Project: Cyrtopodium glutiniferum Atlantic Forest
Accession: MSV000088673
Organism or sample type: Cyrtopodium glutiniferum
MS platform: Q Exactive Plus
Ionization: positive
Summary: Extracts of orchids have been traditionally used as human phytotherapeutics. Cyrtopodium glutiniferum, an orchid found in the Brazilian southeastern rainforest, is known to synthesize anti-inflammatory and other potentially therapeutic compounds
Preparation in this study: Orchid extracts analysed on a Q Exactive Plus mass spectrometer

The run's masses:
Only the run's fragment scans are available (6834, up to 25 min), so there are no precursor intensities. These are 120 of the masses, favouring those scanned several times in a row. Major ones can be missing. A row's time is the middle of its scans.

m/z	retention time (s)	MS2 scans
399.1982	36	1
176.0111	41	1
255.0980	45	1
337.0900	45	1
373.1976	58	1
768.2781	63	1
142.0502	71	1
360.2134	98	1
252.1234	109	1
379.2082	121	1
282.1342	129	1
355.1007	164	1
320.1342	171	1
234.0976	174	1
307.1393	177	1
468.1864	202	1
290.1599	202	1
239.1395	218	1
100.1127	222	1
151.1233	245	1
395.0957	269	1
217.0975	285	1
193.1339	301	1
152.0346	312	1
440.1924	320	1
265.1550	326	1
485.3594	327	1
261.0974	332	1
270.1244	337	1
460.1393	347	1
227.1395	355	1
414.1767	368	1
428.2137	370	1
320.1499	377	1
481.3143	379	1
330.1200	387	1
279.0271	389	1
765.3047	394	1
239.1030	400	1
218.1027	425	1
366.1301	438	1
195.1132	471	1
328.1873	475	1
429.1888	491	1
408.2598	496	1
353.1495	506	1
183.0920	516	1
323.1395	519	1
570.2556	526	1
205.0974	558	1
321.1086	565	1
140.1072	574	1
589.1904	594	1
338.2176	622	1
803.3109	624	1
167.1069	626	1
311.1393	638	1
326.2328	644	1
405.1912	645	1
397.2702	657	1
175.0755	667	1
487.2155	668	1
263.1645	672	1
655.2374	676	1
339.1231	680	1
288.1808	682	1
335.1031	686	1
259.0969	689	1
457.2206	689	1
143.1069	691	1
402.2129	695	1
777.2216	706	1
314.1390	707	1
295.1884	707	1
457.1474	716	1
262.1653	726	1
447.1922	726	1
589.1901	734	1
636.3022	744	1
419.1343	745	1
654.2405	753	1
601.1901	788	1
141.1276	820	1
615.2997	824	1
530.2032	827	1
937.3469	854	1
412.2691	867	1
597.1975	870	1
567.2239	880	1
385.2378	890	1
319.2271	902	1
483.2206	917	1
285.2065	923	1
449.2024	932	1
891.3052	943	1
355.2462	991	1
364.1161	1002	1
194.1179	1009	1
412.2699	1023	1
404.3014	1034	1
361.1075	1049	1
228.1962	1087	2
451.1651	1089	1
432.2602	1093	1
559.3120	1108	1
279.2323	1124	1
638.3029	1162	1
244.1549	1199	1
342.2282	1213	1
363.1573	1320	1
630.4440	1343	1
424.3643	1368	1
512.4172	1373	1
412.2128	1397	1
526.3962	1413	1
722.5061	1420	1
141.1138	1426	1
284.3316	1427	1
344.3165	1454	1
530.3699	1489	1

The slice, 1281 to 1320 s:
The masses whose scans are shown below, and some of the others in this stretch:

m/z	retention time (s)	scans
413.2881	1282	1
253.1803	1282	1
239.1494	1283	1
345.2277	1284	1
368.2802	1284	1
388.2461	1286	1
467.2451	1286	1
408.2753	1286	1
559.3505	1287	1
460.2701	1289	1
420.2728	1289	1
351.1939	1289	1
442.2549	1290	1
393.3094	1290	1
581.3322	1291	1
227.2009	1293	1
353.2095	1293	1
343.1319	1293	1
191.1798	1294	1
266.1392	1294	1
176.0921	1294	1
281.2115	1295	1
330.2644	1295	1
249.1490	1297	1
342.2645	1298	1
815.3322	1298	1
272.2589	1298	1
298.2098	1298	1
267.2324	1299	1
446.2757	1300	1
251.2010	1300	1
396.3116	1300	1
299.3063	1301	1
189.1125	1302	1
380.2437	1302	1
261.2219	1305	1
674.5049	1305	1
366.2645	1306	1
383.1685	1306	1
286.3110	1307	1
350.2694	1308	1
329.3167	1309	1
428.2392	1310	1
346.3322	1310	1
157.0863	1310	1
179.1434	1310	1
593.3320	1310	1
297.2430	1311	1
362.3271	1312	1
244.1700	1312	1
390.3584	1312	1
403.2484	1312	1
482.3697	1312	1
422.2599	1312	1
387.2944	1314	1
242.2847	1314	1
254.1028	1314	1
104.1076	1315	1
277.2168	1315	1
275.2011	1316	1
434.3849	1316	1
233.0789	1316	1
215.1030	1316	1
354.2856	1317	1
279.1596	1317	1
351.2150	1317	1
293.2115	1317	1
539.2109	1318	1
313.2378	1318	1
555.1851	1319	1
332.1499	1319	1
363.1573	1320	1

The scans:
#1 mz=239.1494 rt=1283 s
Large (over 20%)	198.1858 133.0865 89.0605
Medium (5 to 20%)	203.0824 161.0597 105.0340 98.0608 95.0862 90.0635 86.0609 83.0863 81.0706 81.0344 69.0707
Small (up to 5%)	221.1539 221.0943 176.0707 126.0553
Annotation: Ion C10H23O6+, likely [M+H]+ of C10H22O6; structure open.
Structure candidates for C10H22O6 [M+H]+, most likely first:
- pentaethylene glycol, OCCOCCOCCOCCOCCO (0.43)
- something else (0.57)
Fragment ions:
- m/z 133.0865 C6H13O3+
- m/z 105.0340 C7H5O+
- m/z 95.0862 C7H11+
- m/z 89.0605 C4H9O2+
- m/z 83.0863 C6H11+
- m/z 81.0706 C6H9+
- m/z 81.0344 C5H5O+
- m/z 69.0707 C5H9+

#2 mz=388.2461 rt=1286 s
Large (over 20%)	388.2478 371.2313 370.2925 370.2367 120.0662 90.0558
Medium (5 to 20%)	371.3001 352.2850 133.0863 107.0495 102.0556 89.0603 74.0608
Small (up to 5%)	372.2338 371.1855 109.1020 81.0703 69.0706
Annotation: Ion C21H35NNaO4+, likely [M+Na]+ of C21H35NO4; structure open. Likely class: Carboxylic acids and derivatives. This ion alone may not settle the call.
Fragment ions:
- m/z 388.2478 precursor
- m/z 370.2367 C21H33NNaO3+ (H2O lost)
- m/z 120.0662 C4H10NO3+
- m/z 109.1020 C8H13+
- m/z 107.0495 C7H7O+
- m/z 102.0556 C4H8NO2+
- m/z 90.0558 C3H8NO2+
- m/z 81.0703 C6H9+
- m/z 74.0608 C3H8NO+
- m/z 69.0706 C5H9+

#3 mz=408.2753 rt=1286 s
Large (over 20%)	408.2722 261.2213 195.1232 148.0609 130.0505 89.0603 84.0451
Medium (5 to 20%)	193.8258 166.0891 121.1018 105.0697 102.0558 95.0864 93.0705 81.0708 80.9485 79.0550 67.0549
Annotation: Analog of FA 19:2 amide of glutamic acid; mass difference -16.0313, -CH4. 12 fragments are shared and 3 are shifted. That gives C23H37NO5 ([M+H]+). Treat the relationship as a lead only.
Fragment ions:
- m/z 408.2722 precursor
- m/z 148.0609 C5H10NO4+
- m/z 130.0505 C5H8NO3+
- m/z 121.1018 C9H13+
- m/z 105.0697 C8H9+
- m/z 102.0558 C4H8NO2+
- m/z 95.0864 C7H11+
- m/z 93.0705 C7H9+
- m/z 84.0451 C4H6NO+
- m/z 81.0708 C6H9+
- m/z 79.0550 C6H7+
- m/z 67.0549 C5H7+

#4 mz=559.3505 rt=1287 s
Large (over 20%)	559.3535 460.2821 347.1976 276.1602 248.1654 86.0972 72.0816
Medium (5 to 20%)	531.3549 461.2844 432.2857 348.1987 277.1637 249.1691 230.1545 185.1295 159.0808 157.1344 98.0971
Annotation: Ion C30H47N4O6+, likely [M+H]+ of C30H46N4O6; structure open. Likely class: Peptidomimetics.
Fragment ions:
- m/z 559.3535 precursor
- m/z 460.2821 C25H38N3O5+ (C5H9NO lost)
- m/z 347.1976 C19H27N2O4+
- m/z 276.1602 C16H22NO3+
- m/z 248.1654 C15H22NO2+
- m/z 230.1545 C15H20NO+
- m/z 185.1295 C9H17N2O2+
- m/z 159.0808 C11H11O+
- m/z 157.1344 C8H17N2O+
- m/z 98.0971 C6H12N+
- m/z 86.0972 C5H12N+
- m/z 72.0816 C4H10N+

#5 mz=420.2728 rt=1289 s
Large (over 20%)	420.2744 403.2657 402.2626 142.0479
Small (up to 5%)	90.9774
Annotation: Ion C22H39NNaO5+, likely [M+Na]+ of C22H39NO5; structure open.
Fragment ions:
- m/z 420.2744 precursor
- m/z 402.2626 C22H37NNaO4+ (H2O lost)
- m/z 142.0479 C4H9NNaO3+

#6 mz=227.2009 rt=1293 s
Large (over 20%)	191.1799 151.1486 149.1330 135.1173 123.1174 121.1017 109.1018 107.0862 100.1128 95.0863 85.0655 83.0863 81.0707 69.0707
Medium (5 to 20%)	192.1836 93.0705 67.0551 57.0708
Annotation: Ion C14H27O2+, likely [M+H]+ of C14H26O2; structure open.
Fragment ions:
- m/z 191.1799 C14H23+ (2 H2O lost)
- m/z 151.1486 C11H19+ (C3H8O2 lost)
- m/z 149.1330 C11H17+
- m/z 123.1174 C9H15+
- m/z 121.1017 C9H13+
- m/z 109.1018 C8H13+
- m/z 107.0862 C8H11+
- m/z 95.0863 C7H11+
- m/z 93.0705 C7H9+
- m/z 85.0655 C5H9O+
- m/z 83.0863 C6H11+
- m/z 81.0707 C6H9+
- m/z 69.0707 C5H9+
- m/z 67.0551 C5H7+
- m/z 57.0708 C4H9+

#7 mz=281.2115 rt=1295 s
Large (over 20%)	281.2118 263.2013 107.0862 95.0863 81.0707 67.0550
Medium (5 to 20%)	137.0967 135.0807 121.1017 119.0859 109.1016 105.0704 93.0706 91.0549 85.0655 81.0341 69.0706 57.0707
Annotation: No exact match. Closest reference: FA 18:3;O ([M+H]+ 295.2268), shifted by -14.0157 (-CH2). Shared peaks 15, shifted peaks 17. Likely C17H28O3, observed as [M+H]+. The link is tentative.
Fragment ions:
- m/z 281.2118 precursor
- m/z 263.2013 C17H27O2+ (H2O lost)
- m/z 137.0967 C9H13O+
- m/z 121.1017 C9H13+
- m/z 119.0859 C9H11+
- m/z 109.1016 C8H13+
- m/z 107.0862 C8H11+
- m/z 105.0704 C8H9+
- m/z 95.0863 C7H11+
- m/z 93.0706 C7H9+
- m/z 91.0549 C7H7+
- m/z 85.0655 C5H9O+
- m/z 81.0707 C6H9+
- m/z 81.0341 C5H5O+
- m/z 69.0706 C5H9+
- m/z 67.0550 C5H7+
- m/z 57.0707 C4H9+

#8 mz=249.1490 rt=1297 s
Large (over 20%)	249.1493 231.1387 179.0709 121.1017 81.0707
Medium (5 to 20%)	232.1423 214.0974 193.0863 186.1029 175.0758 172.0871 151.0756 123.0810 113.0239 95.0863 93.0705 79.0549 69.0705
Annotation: Composition C15H21O3+; not identified further.
Fragment ions:
- m/z 249.1493 precursor
- m/z 231.1387 C15H19O2+ (H2O lost)
- m/z 193.0863 C11H13O3+ (C4H8 lost)
- m/z 179.0709 C10H11O3+ (C5H10 lost)
- m/z 175.0758 C11H11O2+ (C4H10O lost)
- m/z 151.0756 C9H11O2+ (C6H10O lost)
- m/z 123.0810 C8H11O+
- m/z 121.1017 C9H13+
- m/z 113.0239 C5H5O3+
- m/z 95.0863 C7H11+
- m/z 93.0705 C7H9+
- m/z 81.0707 C6H9+
- m/z 79.0549 C6H7+
- m/z 69.0705 C5H9+

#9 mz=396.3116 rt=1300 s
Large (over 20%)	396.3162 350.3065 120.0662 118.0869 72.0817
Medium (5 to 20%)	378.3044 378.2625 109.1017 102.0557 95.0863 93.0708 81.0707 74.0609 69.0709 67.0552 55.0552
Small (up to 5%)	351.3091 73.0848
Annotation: Composition C23H42NO4+; not identified further. Likely class: Carboxylic acids and derivatives.
Fragment ions:
- m/z 396.3162 precursor
- m/z 350.3065 C22H40NO2+ (CH2O2 lost)
- m/z 120.0662 C4H10NO3+
- m/z 118.0869 C5H12NO2+
- m/z 109.1017 C8H13+
- m/z 102.0557 C4H8NO2+
- m/z 95.0863 C7H11+
- m/z 93.0708 C7H9+
- m/z 81.0707 C6H9+
- m/z 74.0609 C3H8NO+
- m/z 72.0817 C4H10N+
- m/z 69.0709 C5H9+
- m/z 67.0552 C5H7+
- m/z 55.0552 C4H7+

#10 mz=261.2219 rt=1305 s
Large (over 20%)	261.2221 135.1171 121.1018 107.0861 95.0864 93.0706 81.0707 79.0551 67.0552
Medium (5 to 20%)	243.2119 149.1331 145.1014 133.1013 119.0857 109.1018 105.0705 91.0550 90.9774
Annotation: Composition C18H29O+; not identified further.
Fragment ions:
- m/z 261.2221 precursor
- m/z 243.2119 C18H27+ (H2O lost)
- m/z 149.1331 C11H17+
- m/z 145.1014 C11H13+
- m/z 135.1171 C10H15+
- m/z 133.1013 C10H13+
- m/z 121.1018 C9H13+
- m/z 119.0857 C9H11+
- m/z 109.1018 C8H13+
- m/z 107.0861 C8H11+
- m/z 105.0705 C8H9+
- m/z 95.0864 C7H11+
- m/z 93.0706 C7H9+
- m/z 91.0550 C7H7+
- m/z 81.0707 C6H9+
- m/z 79.0551 C6H7+
- m/z 67.0552 C5H7+

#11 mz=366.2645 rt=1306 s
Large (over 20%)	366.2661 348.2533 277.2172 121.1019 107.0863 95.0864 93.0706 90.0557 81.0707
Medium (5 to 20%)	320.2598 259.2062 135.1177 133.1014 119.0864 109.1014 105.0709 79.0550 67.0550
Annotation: Composition C21H36NO4+; not identified further. Likely class: Carboxylic acids and derivatives.
Fragment ions:
- m/z 366.2661 precursor
- m/z 320.2598 C20H34NO2+ (CH2O2 lost)
- m/z 277.2172 C18H29O2+ (C3H7NO2 lost)
- m/z 259.2062 C18H27O+
- m/z 135.1177 C10H15+
- m/z 133.1014 C10H13+
- m/z 121.1019 C9H13+
- m/z 119.0864 C9H11+
- m/z 109.1014 C8H13+
- m/z 107.0863 C8H11+
- m/z 105.0709 C8H9+
- m/z 95.0864 C7H11+
- m/z 93.0706 C7H9+
- m/z 90.0557 C3H8NO2+
- m/z 81.0707 C6H9+
- m/z 79.0550 C6H7+
- m/z 67.0550 C5H7+

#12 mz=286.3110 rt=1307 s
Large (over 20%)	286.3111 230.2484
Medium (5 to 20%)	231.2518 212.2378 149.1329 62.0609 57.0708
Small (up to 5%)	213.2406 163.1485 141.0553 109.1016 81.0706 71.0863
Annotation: Composition C18H40NO+; not identified further.
Fragment ions:
- m/z 286.3111 precursor
- m/z 230.2484 C14H32NO+ (C4H8 lost)
- m/z 212.2378 C14H30N+ (C4H10O lost)
- m/z 109.1016 C8H13+
- m/z 81.0706 C6H9+
- m/z 71.0863 C5H11+
- m/z 62.0609 C2H8NO+
- m/z 57.0708 C4H9+

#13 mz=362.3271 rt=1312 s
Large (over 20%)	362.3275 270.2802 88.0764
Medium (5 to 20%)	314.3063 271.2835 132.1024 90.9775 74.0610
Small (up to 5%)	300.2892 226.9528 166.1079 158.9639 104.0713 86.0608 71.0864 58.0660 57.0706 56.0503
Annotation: Best ion formula, uncertain: C20H44NO4+.
Fragment ions:
- m/z 362.3275 precursor
- m/z 314.3063 C19H40NO2+ (CH4O2 lost)
- m/z 270.2802 C17H36NO+ (C3H8O3 lost)
- m/z 166.1079 C6H16NO4+
- m/z 132.1024 C6H14NO2+
- m/z 104.0713 C4H10NO2+
- m/z 88.0764 C4H10NO+
- m/z 86.0608 C4H8NO+
- m/z 74.0610 C3H8NO+
- m/z 71.0864 C5H11+
- m/z 58.0660 C3H8N+
- m/z 57.0706 C4H9+
- m/z 56.0503 C3H6N+

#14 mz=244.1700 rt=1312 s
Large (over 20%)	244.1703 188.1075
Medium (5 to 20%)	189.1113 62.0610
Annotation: Composition C16H22NO+; not identified further.
Fragment ions:
- m/z 244.1703 precursor
- m/z 188.1075 C12H14NO+ (C4H8 lost)
- m/z 62.0610 C2H8NO+

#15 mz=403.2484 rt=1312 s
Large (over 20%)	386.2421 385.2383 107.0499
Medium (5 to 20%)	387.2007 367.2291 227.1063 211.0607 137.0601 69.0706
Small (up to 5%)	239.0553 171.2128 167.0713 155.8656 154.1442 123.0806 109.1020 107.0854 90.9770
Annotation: Composition C24H35O5+; not identified further.
Fragment ions:
- m/z 385.2383 C24H33O4+ (H2O lost)
- m/z 367.2291 C24H31O3+ (2 H2O lost)
- m/z 211.0607 C10H11O5+
- m/z 167.0713 C9H11O3+
- m/z 137.0601 C8H9O2+
- m/z 123.0806 C8H11O+
- m/z 109.1020 C8H13+
- m/z 107.0854 C8H11+
- m/z 107.0499 C7H7O+
- m/z 69.0706 C5H9+

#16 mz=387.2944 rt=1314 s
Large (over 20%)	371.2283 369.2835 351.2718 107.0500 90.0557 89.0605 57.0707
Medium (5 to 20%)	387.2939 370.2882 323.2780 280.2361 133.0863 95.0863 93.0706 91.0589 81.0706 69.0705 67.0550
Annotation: Fragments with one fitting formula: 133.0863 C6H13O3+, 107.0500 C7H7O+, 95.0863 C7H11+, 93.0706 C7H9+, 90.0557 C3H8NO2+, 89.0605 C4H9O2+, 81.0706 C6H9+, 69.0705 C5H9+, 67.0550 C5H7+. Possible markers: 133.0863 (polyethylene glycol unit), 89.0605 (polyethylene glycol unit).

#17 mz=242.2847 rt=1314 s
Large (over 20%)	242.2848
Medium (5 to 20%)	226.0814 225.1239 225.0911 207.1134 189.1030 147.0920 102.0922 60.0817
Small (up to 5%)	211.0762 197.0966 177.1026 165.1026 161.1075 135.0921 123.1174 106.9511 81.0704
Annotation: Best ion formula, uncertain: C16H36N+.

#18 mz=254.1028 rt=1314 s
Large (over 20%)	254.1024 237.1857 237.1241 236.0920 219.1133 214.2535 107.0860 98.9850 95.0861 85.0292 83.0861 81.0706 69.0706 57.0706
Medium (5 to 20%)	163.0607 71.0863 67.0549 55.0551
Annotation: Best ion formula, uncertain: C12H16NO5+. This spectrum alone may not be enough to confirm it.
Fragment ions:
- m/z 254.1024 precursor
- m/z 236.0920 C12H14NO4+ (H2O lost)
- m/z 163.0607 C6H11O5+ (C6H5N lost)
- m/z 107.0860 C8H11+
- m/z 95.0861 C7H11+
- m/z 85.0292 C4H5O2+
- m/z 83.0861 C6H11+
- m/z 81.0706 C6H9+
- m/z 71.0863 C5H11+
- m/z 69.0706 C5H9+
- m/z 67.0549 C5H7+
- m/z 57.0706 C4H9+
- m/z 55.0551 C4H7+

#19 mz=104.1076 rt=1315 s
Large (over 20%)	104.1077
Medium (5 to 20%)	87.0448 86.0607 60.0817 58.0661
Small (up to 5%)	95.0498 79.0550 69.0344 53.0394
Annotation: Composition C5H14NO+; not identified further.

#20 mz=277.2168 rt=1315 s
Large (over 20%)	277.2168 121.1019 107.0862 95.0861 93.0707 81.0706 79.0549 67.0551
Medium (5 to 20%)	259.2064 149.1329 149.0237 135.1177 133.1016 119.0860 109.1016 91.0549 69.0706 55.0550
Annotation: Composition C18H29O2+; not identified further.
Fragment ions:
- m/z 277.2168 precursor
- m/z 259.2064 C18H27O+ (H2O lost)
- m/z 149.1329 C11H17+
- m/z 135.1177 C10H15+
- m/z 133.1016 C10H13+
- m/z 121.1019 C9H13+
- m/z 119.0860 C9H11+
- m/z 109.1016 C8H13+
- m/z 107.0862 C8H11+
- m/z 95.0861 C7H11+
- m/z 93.0707 C7H9+
- m/z 91.0549 C7H7+
- m/z 81.0706 C6H9+
- m/z 79.0549 C6H7+
- m/z 69.0706 C5H9+
- m/z 67.0551 C5H7+
- m/z 55.0550 C4H7+

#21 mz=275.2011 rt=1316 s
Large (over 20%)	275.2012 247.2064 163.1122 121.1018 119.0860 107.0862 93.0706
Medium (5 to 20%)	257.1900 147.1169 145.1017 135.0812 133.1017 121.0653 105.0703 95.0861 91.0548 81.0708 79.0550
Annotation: Composition C18H27O2+; not identified further.
Fragment ions:
- m/z 275.2012 precursor
- m/z 247.2064 C17H27O+ (CO lost)
- m/z 163.1122 C11H15O+
- m/z 147.1169 C11H15+
- m/z 145.1017 C11H13+
- m/z 135.0812 C9H11O+
- m/z 133.1017 C10H13+
- m/z 121.1018 C9H13+
- m/z 121.0653 C8H9O+
- m/z 119.0860 C9H11+
- m/z 107.0862 C8H11+
- m/z 105.0703 C8H9+
- m/z 95.0861 C7H11+
- m/z 93.0706 C7H9+
- m/z 91.0548 C7H7+
- m/z 81.0708 C6H9+
- m/z 79.0550 C6H7+

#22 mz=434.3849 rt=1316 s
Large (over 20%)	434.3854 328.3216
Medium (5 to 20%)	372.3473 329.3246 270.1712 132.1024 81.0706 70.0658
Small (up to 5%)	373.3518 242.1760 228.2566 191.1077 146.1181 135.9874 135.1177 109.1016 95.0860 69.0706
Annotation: Ion C24H52NO5+, likely [M+H]+ of C24H51NO5; structure open.

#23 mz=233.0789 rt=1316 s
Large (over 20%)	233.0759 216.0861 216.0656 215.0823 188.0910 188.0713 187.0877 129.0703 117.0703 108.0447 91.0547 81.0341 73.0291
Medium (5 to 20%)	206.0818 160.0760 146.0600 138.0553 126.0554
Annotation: Best ion formula, uncertain: C11H14NaO4+. A better scan would help confirm this.

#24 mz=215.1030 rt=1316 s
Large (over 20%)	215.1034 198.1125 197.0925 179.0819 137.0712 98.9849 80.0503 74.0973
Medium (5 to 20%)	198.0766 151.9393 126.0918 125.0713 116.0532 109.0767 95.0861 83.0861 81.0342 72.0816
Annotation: Ion C9H15N2O4+, likely [M+H]+ of C9H14N2O4; structure open. Likely class: Diazines.
Structure candidates for C9H14N2O4 [M+H]+, most likely first:
- 1-(5-methylpyrazin-2-yl)butane-1,2,3,4-tetrol, Cc1cnc(C(O)C(O)C(O)CO)cn1 (0.05)
- 1-(6-methylpyrazin-2-yl)butane-1,2,3,4-tetrol, Cc1cncc(C(O)C(O)C(O)CO)n1 (0.05)
- something else (0.90)
Fragment ions:
- m/z 215.1034 precursor
- m/z 198.0766 C9H12NO4+ (NH3 lost)
- m/z 197.0925 C9H13N2O3+ (H2O lost)
- m/z 179.0819 C9H11N2O2+ (2 H2O lost)
- m/z 137.0712 C7H9N2O+ (C2H6O3 lost)
- m/z 126.0918 C7H12NO+ (C2H3NO3 lost)
- m/z 125.0713 C6H9N2O+ (C3H6O3 lost)
- m/z 109.0767 C6H9N2+
- m/z 95.0861 C7H11+
- m/z 83.0861 C6H11+
- m/z 81.0342 C5H5O+
- m/z 80.0503 C5H6N+
- m/z 74.0973 C4H12N+
- m/z 72.0816 C4H10N+

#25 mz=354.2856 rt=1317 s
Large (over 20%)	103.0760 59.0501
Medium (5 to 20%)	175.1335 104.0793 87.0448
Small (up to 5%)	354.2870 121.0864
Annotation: Ion C17H40NO6+, likely [M+NH4]+ of C17H36O6; structure open. Likely class: Organooxygen compounds.
Structure candidates for C17H36O6 [M+NH4]+, most likely first:
- CCCCOCCOCCOCOCCOCCOCCCC (0.42)
- something else (0.58)
Fragment ions:
- m/z 354.2870 precursor
- m/z 175.1335 C9H19O3+
- m/z 121.0864 C5H13O3+
- m/z 103.0760 C5H11O2+
- m/z 87.0448 C4H7O2+
- m/z 59.0501 C3H7O+

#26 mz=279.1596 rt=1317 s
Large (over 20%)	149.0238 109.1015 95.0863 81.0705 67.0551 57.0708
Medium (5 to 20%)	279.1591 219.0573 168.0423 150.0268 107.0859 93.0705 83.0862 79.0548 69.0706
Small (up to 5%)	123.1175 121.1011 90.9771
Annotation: Ion C16H23O4+, likely [M+H]+ of C16H22O4; structure open. Likely class: Benzene and substituted derivatives.
Fragment ions:
- m/z 279.1591 precursor
- m/z 168.0423 C8H8O4+•
- m/z 149.0238 C8H5O3+
- m/z 123.1175 C9H15+
- m/z 121.1011 C9H13+
- m/z 109.1015 C8H13+
- m/z 107.0859 C8H11+
- m/z 95.0863 C7H11+
- m/z 93.0705 C7H9+
- m/z 83.0862 C6H11+
- m/z 81.0705 C6H9+
- m/z 79.0548 C6H7+
- m/z 69.0706 C5H9+
- m/z 67.0551 C5H7+
- m/z 57.0708 C4H9+

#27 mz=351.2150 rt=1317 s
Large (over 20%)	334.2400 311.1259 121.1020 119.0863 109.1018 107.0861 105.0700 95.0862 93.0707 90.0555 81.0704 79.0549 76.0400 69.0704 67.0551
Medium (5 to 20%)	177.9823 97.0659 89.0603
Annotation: Fragments with one fitting formula: 121.1020 C9H13+, 119.0863 C9H11+, 109.1018 C8H13+, 107.0861 C8H11+, 105.0700 C8H9+, 95.0862 C7H11+, 93.0707 C7H9+, 90.0555 C3H8NO2+, 89.0603 C4H9O2+, 81.0704 C6H9+, 79.0549 C6H7+, 76.0400 C2H6NO2+, 69.0704 C5H9+. Possible markers: 89.0603 (polyethylene glycol unit).

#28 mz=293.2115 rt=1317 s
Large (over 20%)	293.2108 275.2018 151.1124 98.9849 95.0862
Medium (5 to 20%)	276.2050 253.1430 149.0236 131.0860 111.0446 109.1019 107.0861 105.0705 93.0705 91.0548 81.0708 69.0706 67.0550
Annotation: Precursor loses H2O to 275.2018. Fragments with one fitting formula: 151.1124 C10H15O+, 131.0860 C10H11+, 111.0446 C6H7O2+, 109.1019 C8H13+, 107.0861 C8H11+, 105.0705 C8H9+, 95.0862 C7H11+, 93.0705 C7H9+, 91.0548 C7H7+, 81.0708 C6H9+, 69.0706 C5H9+, 67.0550 C5H7+. Possible markers: 91.0548 (benzyl or tropylium).

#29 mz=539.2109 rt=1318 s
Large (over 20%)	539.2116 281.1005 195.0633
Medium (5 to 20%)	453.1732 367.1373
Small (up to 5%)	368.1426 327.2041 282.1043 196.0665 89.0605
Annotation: Composition C24H36NaO12+; not identified further.
Fragment ions:
- m/z 539.2116 precursor
- m/z 367.1373 C16H24NaO8+
- m/z 281.1005 C12H18NaO6+
- m/z 195.0633 C8H12NaO4+
- m/z 89.0605 C4H9O2+

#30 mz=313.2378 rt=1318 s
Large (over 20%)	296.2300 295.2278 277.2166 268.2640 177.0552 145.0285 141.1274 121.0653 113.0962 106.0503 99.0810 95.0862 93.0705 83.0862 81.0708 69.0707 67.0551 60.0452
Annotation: Composition C18H33O4+; not identified further.
Fragment ions:
- m/z 295.2278 C18H31O3+ (H2O lost)
- m/z 141.1274 C9H17O+
- m/z 121.0653 C8H9O+
- m/z 113.0962 C7H13O+
- m/z 99.0810 C6H11O+
- m/z 95.0862 C7H11+
- m/z 93.0705 C7H9+
- m/z 83.0862 C6H11+
- m/z 81.0708 C6H9+
- m/z 69.0707 C5H9+
- m/z 67.0551 C5H7+

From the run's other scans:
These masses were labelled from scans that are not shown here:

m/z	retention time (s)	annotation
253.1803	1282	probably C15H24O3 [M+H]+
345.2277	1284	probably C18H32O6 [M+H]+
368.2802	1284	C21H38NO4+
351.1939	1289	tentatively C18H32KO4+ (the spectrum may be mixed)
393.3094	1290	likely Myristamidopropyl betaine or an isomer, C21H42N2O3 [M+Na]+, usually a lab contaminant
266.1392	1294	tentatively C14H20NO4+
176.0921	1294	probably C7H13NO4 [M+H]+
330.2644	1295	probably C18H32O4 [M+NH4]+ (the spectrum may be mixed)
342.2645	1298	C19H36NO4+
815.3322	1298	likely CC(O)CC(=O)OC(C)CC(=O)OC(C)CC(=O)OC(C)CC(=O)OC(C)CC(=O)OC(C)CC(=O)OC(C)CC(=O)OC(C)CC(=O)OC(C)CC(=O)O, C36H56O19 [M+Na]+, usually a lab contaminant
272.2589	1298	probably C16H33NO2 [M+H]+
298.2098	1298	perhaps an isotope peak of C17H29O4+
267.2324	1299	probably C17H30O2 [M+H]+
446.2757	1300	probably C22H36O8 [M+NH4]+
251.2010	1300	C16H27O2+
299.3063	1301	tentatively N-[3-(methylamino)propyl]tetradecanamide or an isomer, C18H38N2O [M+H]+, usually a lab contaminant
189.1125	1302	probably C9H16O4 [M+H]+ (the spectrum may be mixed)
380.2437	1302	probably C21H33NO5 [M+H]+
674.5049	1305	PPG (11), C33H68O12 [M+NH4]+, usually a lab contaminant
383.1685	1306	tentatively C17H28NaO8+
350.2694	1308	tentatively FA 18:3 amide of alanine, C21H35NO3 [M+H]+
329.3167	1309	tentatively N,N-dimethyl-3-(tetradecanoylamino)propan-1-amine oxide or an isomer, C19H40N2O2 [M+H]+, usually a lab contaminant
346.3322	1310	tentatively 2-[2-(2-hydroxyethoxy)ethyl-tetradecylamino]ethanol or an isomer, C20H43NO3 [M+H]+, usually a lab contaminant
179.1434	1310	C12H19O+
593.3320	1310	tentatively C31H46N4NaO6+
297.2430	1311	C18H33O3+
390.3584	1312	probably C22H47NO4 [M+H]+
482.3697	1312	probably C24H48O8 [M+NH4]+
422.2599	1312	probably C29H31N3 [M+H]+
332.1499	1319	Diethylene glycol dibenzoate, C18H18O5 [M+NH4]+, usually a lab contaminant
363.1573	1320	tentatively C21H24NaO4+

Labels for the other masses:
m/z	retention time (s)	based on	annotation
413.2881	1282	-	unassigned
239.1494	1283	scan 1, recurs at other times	probably C10H22O6 [M+H]+ (perhaps background, or a peak's tail)
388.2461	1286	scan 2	probably C21H35NO4 [M+Na]+
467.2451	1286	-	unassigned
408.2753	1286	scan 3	probably C23H37NO5 [M+H]+
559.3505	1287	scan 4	probably C30H46N4O6 [M+H]+
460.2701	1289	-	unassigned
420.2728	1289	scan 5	probably C22H39NO5 [M+Na]+
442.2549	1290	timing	probably [M+2Na-H]+ of the molecule that gives 420.2728 (C22H39NO5)
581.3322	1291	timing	probably [M+Na]+ of the molecule that gives 559.3505 (C30H46N4O6)
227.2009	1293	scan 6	probably C14H26O2 [M+H]+
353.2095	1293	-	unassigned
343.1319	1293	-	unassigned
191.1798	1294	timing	probably [M+H-2H2O]+ of the molecule that gives 227.2009 (C14H26O2)
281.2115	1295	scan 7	probably C17H28O3 [M+H]+
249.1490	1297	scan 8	C15H21O3+
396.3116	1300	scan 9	C23H42NO4+
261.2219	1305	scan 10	C18H29O+
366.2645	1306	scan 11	C21H36NO4+
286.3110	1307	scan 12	C18H40NO+
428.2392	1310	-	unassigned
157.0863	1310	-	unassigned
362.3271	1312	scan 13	tentatively C20H44NO4+
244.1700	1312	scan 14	C16H22NO+
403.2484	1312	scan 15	C24H35O5+
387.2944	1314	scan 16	unassigned
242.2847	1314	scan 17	tentatively C16H36N+
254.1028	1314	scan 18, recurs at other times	tentatively C12H16NO5+ (perhaps background, or a peak's tail)
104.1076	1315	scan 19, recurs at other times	probably C5H14NO+ (perhaps background, or a peak's tail)
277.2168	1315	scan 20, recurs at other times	C18H29O2+ (perhaps background, or a peak's tail)
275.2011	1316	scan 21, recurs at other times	C18H27O2+ (perhaps background, or a peak's tail)
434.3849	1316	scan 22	probably C24H51NO5 [M+H]+
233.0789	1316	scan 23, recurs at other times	tentatively C11H14NaO4+ (perhaps background, or a peak's tail)
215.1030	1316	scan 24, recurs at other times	probably C9H14N2O4 [M+H]+ (perhaps background, or a peak's tail)
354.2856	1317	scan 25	probably C17H36O6 [M+NH4]+
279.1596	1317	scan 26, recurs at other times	probably C16H22O4 [M+H]+ (perhaps background, or a peak's tail)
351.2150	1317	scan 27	unassigned
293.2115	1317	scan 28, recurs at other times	unassigned (perhaps background, or a peak's tail)
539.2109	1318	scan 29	C24H36NaO12+
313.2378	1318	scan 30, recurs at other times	C18H33O4+ (perhaps background, or a peak's tail)
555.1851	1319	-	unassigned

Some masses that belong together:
- At 1287 s, 2 masses probably come from one molecule, C30H46N4O6: 559.3505 [M+H]+ and 581.3322 [M+Na]+.
- At 1289 s, 2 masses probably come from one molecule, C22H39NO5: 420.2728 [M+Na]+ and 442.2549 [M+2Na-H]+.
- At 1293 s, 2 masses probably come from one molecule, C14H26O2: 227.2009 [M+H]+ and 191.1798 [M+H-2H2O]+.